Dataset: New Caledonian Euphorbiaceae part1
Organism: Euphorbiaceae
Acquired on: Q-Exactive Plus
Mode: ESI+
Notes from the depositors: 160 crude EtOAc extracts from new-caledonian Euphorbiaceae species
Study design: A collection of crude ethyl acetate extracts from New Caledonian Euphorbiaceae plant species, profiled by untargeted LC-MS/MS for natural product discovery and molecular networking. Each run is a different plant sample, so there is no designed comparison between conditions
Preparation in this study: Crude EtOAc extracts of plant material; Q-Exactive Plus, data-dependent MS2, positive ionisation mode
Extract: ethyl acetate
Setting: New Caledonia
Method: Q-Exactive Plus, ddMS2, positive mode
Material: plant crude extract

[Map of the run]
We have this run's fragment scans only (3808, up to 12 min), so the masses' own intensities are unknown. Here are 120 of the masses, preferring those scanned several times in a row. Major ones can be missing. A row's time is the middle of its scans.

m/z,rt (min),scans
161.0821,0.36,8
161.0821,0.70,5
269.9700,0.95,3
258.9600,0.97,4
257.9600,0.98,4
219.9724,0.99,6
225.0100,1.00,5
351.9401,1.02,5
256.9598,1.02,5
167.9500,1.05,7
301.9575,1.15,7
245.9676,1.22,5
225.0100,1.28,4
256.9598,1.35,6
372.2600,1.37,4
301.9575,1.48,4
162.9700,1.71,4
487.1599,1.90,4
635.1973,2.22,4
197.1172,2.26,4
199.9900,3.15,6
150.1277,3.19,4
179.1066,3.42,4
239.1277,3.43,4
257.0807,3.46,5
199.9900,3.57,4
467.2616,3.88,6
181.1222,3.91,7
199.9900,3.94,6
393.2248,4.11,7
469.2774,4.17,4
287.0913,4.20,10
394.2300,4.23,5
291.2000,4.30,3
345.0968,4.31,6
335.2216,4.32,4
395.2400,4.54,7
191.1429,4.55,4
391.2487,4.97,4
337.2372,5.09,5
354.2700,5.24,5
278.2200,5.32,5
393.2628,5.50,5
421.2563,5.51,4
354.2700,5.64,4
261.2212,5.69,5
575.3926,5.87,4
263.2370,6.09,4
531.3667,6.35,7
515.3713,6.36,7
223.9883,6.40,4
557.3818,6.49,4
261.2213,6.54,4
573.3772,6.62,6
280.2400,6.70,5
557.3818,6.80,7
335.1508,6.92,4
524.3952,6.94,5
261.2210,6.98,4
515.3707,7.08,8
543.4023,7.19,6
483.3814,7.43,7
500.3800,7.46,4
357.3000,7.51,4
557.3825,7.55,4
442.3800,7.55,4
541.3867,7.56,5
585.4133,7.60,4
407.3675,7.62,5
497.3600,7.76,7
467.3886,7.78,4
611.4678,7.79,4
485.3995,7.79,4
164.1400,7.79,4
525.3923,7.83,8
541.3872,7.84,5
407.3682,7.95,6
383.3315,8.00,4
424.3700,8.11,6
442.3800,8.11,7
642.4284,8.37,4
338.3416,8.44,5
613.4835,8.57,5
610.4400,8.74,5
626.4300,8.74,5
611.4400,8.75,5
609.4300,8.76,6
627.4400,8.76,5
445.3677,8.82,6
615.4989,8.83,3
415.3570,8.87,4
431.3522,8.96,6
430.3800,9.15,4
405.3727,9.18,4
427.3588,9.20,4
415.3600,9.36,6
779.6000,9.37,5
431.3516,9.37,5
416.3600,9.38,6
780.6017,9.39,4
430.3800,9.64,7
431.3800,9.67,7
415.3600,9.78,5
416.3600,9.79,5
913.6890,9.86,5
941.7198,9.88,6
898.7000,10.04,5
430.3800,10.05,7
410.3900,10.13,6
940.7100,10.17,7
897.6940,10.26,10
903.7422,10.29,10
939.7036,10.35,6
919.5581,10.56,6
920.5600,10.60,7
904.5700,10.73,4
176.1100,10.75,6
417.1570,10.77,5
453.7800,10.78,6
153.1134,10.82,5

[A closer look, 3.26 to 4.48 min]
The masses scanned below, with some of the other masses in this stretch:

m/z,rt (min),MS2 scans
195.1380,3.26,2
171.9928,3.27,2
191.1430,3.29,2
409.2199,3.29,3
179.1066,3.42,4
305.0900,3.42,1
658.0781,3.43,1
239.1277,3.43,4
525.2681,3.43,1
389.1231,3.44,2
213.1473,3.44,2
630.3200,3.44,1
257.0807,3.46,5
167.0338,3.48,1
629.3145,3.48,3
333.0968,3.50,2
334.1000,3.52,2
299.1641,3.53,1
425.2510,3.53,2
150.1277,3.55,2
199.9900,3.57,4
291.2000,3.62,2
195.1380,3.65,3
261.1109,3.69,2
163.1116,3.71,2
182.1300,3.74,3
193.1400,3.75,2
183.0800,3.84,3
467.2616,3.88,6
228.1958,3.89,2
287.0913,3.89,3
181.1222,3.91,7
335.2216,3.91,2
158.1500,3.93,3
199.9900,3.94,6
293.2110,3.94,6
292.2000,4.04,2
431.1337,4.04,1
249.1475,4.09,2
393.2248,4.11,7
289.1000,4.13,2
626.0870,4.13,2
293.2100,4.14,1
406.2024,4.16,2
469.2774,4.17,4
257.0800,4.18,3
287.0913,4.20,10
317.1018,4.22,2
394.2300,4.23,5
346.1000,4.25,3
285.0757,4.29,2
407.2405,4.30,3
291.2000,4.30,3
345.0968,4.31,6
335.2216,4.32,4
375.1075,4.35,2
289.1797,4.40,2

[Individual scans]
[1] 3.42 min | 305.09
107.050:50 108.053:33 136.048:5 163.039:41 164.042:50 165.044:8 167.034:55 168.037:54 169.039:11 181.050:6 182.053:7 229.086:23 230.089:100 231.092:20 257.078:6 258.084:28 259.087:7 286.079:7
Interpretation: Fragments with one fitting formula: 107.050 C7H7O+.

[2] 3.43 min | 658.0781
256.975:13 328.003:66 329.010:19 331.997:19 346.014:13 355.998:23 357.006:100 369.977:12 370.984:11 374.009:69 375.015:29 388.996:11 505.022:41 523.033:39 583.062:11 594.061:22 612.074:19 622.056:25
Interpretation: Not annotated.

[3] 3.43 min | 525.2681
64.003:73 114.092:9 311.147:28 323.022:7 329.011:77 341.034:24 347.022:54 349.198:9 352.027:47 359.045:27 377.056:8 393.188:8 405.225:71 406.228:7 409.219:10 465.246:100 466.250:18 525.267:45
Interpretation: Fragments with one fitting formula: 114.092 C6H12NO+.

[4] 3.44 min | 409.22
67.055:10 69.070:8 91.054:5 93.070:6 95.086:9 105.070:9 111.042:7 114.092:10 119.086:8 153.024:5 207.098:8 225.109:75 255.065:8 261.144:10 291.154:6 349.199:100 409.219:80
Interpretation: Fragments with one fitting formula: 119.086 C9H11+, 114.092 C6H12NO+, 105.070 C8H9+, 95.086 C7H11+, 93.070 C7H9+, 91.054 C7H7+, 69.070 C5H9+, 67.055 C5H7+.

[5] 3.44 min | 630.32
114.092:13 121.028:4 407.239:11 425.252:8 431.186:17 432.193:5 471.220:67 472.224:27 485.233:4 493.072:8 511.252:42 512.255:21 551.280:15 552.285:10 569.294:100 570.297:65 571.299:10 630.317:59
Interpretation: Tentative composition C29H50NaO13+. What was isolated is the M+1 isotope of that ion. Estimated probability 0.63.

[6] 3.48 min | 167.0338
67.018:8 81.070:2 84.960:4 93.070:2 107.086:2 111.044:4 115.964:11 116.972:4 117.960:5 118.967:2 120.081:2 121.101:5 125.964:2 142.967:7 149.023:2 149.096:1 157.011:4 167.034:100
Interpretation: Likely inorganic or metal-containing ion. Estimated probability 0.80.

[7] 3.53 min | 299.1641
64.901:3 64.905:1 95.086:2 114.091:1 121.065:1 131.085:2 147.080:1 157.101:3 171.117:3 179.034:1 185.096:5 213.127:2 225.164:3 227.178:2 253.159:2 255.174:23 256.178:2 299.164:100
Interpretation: Fragments with one fitting formula: 171.117 C13H15+, 157.101 C12H13+, 131.085 C10H11+, 95.086 C7H11+.

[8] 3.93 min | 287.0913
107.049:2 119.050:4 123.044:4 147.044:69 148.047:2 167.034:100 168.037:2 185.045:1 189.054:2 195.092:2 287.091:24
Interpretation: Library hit: Sakuranetin; C16H14O5; [M+H]+; COc1cc(O)c2c(c1)OC(c1ccc(O)cc1)CC2=O. Class: Flavonoids.
Peak assignments: 287.091: precursor; 189.054: C11H9O3+; 167.034: C8H7O4+; 147.044: C9H7O2+; 123.044: C7H7O2+; 119.050: C8H7O+

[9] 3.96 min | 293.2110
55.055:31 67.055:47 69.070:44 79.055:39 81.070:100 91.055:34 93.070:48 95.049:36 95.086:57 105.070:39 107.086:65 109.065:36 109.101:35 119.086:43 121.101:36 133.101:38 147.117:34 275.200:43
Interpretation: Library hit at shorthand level: FA 18:3;O2 | C18H30O4 | [M+H-H2O]+. Compound class: fatty acid.
Peak assignments: 147.117: C11H15+; 119.086: C9H11+; 109.101: C8H13+; 109.065: C7H9O+; 107.086: C8H11+; 105.070: C8H9+; 95.086: C7H11+; 95.049: C6H7O+; 93.070: C7H9+; 91.055: C7H7+; 81.070: C6H9+; 79.055: C6H7+; 69.070: C5H9+; 67.055: C5H7+; 55.055: C4H7+

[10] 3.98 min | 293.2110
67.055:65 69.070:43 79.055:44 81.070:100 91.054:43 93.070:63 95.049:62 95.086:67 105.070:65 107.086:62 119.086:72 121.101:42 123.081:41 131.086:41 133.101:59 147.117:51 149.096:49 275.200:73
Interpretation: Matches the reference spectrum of FA 18:3;O2: C18H30O4, ion [M+H-H2O]+. Class: fatty acid.
Peak assignments: 275.200: C18H27O2+; 149.096: C10H13O+; 147.117: C11H15+; 131.086: C10H11+; 123.081: C8H11O+; 119.086: C9H11+; 107.086: C8H11+; 105.070: C8H9+; 95.086: C7H11+; 95.049: C6H7O+; 93.070: C7H9+; 91.054: C7H7+; 81.070: C6H9+; 79.055: C6H7+; 69.070: C5H9+; 67.055: C5H7+

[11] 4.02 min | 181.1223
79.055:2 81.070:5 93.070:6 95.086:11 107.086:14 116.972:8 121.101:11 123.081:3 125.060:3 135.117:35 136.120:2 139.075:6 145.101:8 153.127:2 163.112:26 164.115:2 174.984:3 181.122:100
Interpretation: Putatively Dihydroactinidiolide (C11H16O2, [M+H]+): CC1(C)CCCC2(C)OC(=O)C=C12. Compound class: Organoheterocyclic compounds > Benzofurans.
Peak assignments: 181.122: precursor; 163.112: C11H15O+; 153.127: C10H17O+; 145.101: C11H13+; 139.075: C8H11O2+; 125.060: C7H9O2+; 123.081: C8H11O+; 107.086: C8H11+; 95.086: C7H11+; 93.070: C7H9+; 81.070: C6H9+; 79.055: C6H7+

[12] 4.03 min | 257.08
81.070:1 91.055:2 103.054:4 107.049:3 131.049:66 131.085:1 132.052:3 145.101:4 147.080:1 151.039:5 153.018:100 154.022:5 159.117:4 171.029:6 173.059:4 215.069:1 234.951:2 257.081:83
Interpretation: Pinocembrin, C15H12O4, [M+H]+, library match (level 2). SMILES O=C1CC(c2ccccc2)Oc2cc(O)cc(O)c21. Compound class: Phenylpropanoids and polyketides > Flavonoids.
Peak assignments: 257.081: precursor; 173.059: C11H9O2+; 153.018: C7H5O4+; 151.039: C8H7O3+; 131.049: C9H7O+; 107.049: C7H7O+; 103.054: C8H7+

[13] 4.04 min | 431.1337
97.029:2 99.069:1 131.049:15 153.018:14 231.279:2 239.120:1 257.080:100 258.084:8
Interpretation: No annotation.

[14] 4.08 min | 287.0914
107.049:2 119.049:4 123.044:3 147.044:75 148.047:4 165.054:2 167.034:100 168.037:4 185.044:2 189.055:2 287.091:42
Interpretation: [M+H]+ of Sakuranetin (C16H14O5); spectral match. COc1cc(O)c2c(c1)OC(c1ccc(O)cc1)CC2=O. Compound class: Flavonoids.
Peak assignments: 287.091: precursor; 167.034: C8H7O4+; 165.054: C9H9O3+; 147.044: C9H7O2+; 123.044: C7H7O2+; 119.049: C8H7O+; 107.049: C7H7O+

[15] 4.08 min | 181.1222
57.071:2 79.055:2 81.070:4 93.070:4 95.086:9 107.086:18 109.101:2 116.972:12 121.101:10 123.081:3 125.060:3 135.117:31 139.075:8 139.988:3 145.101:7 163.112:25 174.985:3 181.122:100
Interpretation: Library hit: Dihydroactinidiolide; C11H16O2; [M+H]+; CC1(C)CCCC2(C)OC(=O)C=C12. Compound class: Organoheterocyclic compounds > Benzofurans.
Peak assignments: 181.122: precursor; 163.112: C11H15O+; 145.101: C11H13+; 139.075: C8H11O2+; 125.060: C7H9O2+; 123.081: C8H11O+; 109.101: C8H13+; 107.086: C8H11+; 95.086: C7H11+; 93.070: C7H9+; 81.070: C6H9+; 79.055: C6H7+; 57.071: C4H9+

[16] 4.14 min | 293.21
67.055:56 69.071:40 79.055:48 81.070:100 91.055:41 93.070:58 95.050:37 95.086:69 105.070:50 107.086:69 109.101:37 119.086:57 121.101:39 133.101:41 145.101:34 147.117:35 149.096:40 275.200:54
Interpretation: C18H30O4, seen as [M+H-H2O]+: FA 18:3;O2. (fatty acid).
Peak assignments: 275.200: C18H27O2+; 149.096: C10H13O+; 147.117: C11H15+; 145.101: C11H13+; 119.086: C9H11+; 109.101: C8H13+; 107.086: C8H11+; 105.070: C8H9+; 95.086: C7H11+; 95.050: C6H7O+; 93.070: C7H9+; 91.055: C7H7+; 81.070: C6H9+; 79.055: C6H7+; 69.071: C5H9+; 67.055: C5H7+

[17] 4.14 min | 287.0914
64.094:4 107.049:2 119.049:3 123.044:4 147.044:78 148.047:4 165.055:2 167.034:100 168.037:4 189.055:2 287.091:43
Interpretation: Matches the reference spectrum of Sakuranetin. Formula C16H14O5, ion [M+H]+, structure COc1cc(O)c2c(c1)OC(c1ccc(O)cc1)CC2=O. (Phenylpropanoids and polyketides > Flavonoids).
Peak assignments: 287.091: precursor; 167.034: C8H7O4+; 165.055: C9H9O3+; 147.044: C9H7O2+; 123.044: C7H7O2+; 119.049: C8H7O+; 107.049: C7H7O+

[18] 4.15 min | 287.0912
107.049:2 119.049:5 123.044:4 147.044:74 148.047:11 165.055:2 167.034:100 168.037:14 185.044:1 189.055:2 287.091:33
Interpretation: Level 2: Sakuranetin | C16H14O5 | [M+H]+ | COc1cc(O)c2c(c1)OC(c1ccc(O)cc1)CC2=O. Class: Phenylpropanoids and polyketides > Flavonoids.
Peak assignments: 287.091: precursor; 167.034: C8H7O4+; 165.055: C9H9O3+; 147.044: C9H7O2+; 123.044: C7H7O2+; 119.049: C8H7O+; 107.049: C7H7O+

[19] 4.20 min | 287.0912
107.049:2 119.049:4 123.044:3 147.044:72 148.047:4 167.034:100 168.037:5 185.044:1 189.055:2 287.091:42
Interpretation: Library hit: Sakuranetin; C16H14O5; [M+H]+; COc1cc(O)c2c(c1)OC(c1ccc(O)cc1)CC2=O. Class: Phenylpropanoids and polyketides > Flavonoids.
Peak assignments: 287.091: precursor; 189.055: C11H9O3+; 167.034: C8H7O4+; 147.044: C9H7O2+; 123.044: C7H7O2+; 119.049: C8H7O+

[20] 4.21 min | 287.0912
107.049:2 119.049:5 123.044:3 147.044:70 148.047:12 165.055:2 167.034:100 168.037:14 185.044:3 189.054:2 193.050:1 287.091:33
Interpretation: C16H14O5, seen as [M+H]+. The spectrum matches Sakuranetin, COc1cc(O)c2c(c1)OC(c1ccc(O)cc1)CC2=O (MSI level 2). Class: Phenylpropanoids and polyketides / Flavonoids.
Peak assignments: 287.091: precursor; 193.050: C10H9O4+; 189.054: C11H9O3+; 167.034: C8H7O4+; 147.044: C9H7O2+; 123.044: C7H7O2+; 119.049: C8H7O+

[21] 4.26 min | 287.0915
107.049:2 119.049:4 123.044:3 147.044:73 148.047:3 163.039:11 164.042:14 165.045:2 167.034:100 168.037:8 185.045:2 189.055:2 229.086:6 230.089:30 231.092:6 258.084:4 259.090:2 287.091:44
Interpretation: C16H14O5, [M+H]+: Sakuranetin or an isomer (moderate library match). COc1cc(O)c2c(c1)OC(c1ccc(O)cc1)CC2=O. Belongs to Phenylpropanoids and polyketides / Flavonoids.
Peak assignments: 287.091: precursor; 167.034: C8H7O4+; 147.044: C9H7O2+; 123.044: C7H7O2+; 119.049: C8H7O+; 107.049: C7H7O+

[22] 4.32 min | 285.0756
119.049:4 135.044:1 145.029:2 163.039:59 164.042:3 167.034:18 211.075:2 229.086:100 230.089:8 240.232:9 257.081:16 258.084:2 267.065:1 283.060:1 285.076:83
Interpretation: C16H12O5, [M+H]+: Prunetin or an isomer (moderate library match). COc1cc(O)c2c(=O)c(-c3ccc(O)cc3)coc2c1. Compound class: Phenylpropanoids and polyketides > Isoflavonoids.
Peak assignments: 285.076: precursor; 267.065: C16H11O4+; 257.081: C15H13O4+; 229.086: C14H13O3+; 211.075: C14H11O2+; 167.034: C8H7O4+; 163.039: C9H7O3+; 145.029: C9H5O2+

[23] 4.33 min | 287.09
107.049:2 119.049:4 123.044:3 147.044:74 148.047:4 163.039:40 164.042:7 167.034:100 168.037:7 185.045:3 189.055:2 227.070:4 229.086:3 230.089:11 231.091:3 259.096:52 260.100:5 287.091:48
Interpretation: [M+H]+ of C16H14O5. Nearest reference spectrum Sakuranetin, COc1cc(O)c2c(c1)OC(c1ccc(O)cc1)CC2=O; the fit is partial, so an isomer is as likely. Belongs to Flavonoids.
Peak assignments: 287.091: precursor; 189.055: C11H9O3+; 167.034: C8H7O4+; 147.044: C9H7O2+; 123.044: C7H7O2+; 119.049: C8H7O+

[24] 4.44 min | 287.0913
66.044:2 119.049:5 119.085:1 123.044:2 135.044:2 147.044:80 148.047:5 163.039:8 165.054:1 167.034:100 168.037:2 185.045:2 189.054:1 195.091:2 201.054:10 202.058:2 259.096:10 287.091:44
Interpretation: Putatively Sakuranetin (C16H14O5, [M+H]+): COc1cc(O)c2c(c1)OC(c1ccc(O)cc1)CC2=O. Class: Phenylpropanoids and polyketides / Flavonoids.
Peak assignments: 287.091: precursor; 167.034: C8H7O4+; 147.044: C9H7O2+; 123.044: C7H7O2+; 119.049: C8H7O+

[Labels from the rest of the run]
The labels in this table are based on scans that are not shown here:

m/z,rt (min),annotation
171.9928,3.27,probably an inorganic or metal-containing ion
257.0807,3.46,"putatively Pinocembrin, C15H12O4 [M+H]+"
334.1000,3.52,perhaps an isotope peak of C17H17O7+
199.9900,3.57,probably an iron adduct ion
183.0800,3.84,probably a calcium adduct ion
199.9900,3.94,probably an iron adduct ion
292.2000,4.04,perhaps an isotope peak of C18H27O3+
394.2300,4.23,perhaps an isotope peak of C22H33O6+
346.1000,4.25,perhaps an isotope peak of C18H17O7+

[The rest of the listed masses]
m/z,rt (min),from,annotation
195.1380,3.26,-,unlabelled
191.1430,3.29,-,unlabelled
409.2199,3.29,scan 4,unlabelled
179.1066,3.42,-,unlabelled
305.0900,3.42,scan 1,unlabelled
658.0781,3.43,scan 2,unlabelled
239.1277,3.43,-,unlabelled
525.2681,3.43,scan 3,unlabelled
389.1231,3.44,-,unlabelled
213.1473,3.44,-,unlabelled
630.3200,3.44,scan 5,perhaps an isotope peak of C29H50NaO13+
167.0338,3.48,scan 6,probably an inorganic or metal-containing ion
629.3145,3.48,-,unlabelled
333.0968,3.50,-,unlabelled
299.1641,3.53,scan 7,unlabelled
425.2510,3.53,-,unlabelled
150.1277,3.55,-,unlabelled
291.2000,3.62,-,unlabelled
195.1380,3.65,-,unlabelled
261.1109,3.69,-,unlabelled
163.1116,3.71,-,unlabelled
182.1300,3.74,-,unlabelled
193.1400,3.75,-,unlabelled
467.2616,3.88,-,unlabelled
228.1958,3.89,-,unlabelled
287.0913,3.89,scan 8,"putatively Sakuranetin, C16H14O5 [M+H]+"
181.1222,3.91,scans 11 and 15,"putatively Dihydroactinidiolide, C11H16O2 [M+H]+"
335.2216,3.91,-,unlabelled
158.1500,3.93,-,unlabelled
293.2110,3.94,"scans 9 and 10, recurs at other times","putatively FA 18:3;O2, C18H30O4 [M+H-H2O]+ (perhaps background, or a peak's tail)"
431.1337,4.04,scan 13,unlabelled
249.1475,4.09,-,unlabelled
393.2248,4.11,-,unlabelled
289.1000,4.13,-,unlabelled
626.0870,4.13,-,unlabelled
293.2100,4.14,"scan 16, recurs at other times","putatively FA 18:3;O2, C18H30O4 [M+H-H2O]+ (perhaps background, or a peak's tail)"
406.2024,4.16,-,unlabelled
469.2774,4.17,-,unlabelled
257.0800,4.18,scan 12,"putatively Pinocembrin, C15H12O4 [M+H]+"
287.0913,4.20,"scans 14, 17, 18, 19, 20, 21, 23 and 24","putatively Sakuranetin, C16H14O5 [M+H]+"
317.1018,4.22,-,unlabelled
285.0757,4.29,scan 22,"tentatively Prunetin or an isomer, C16H12O5 [M+H]+"
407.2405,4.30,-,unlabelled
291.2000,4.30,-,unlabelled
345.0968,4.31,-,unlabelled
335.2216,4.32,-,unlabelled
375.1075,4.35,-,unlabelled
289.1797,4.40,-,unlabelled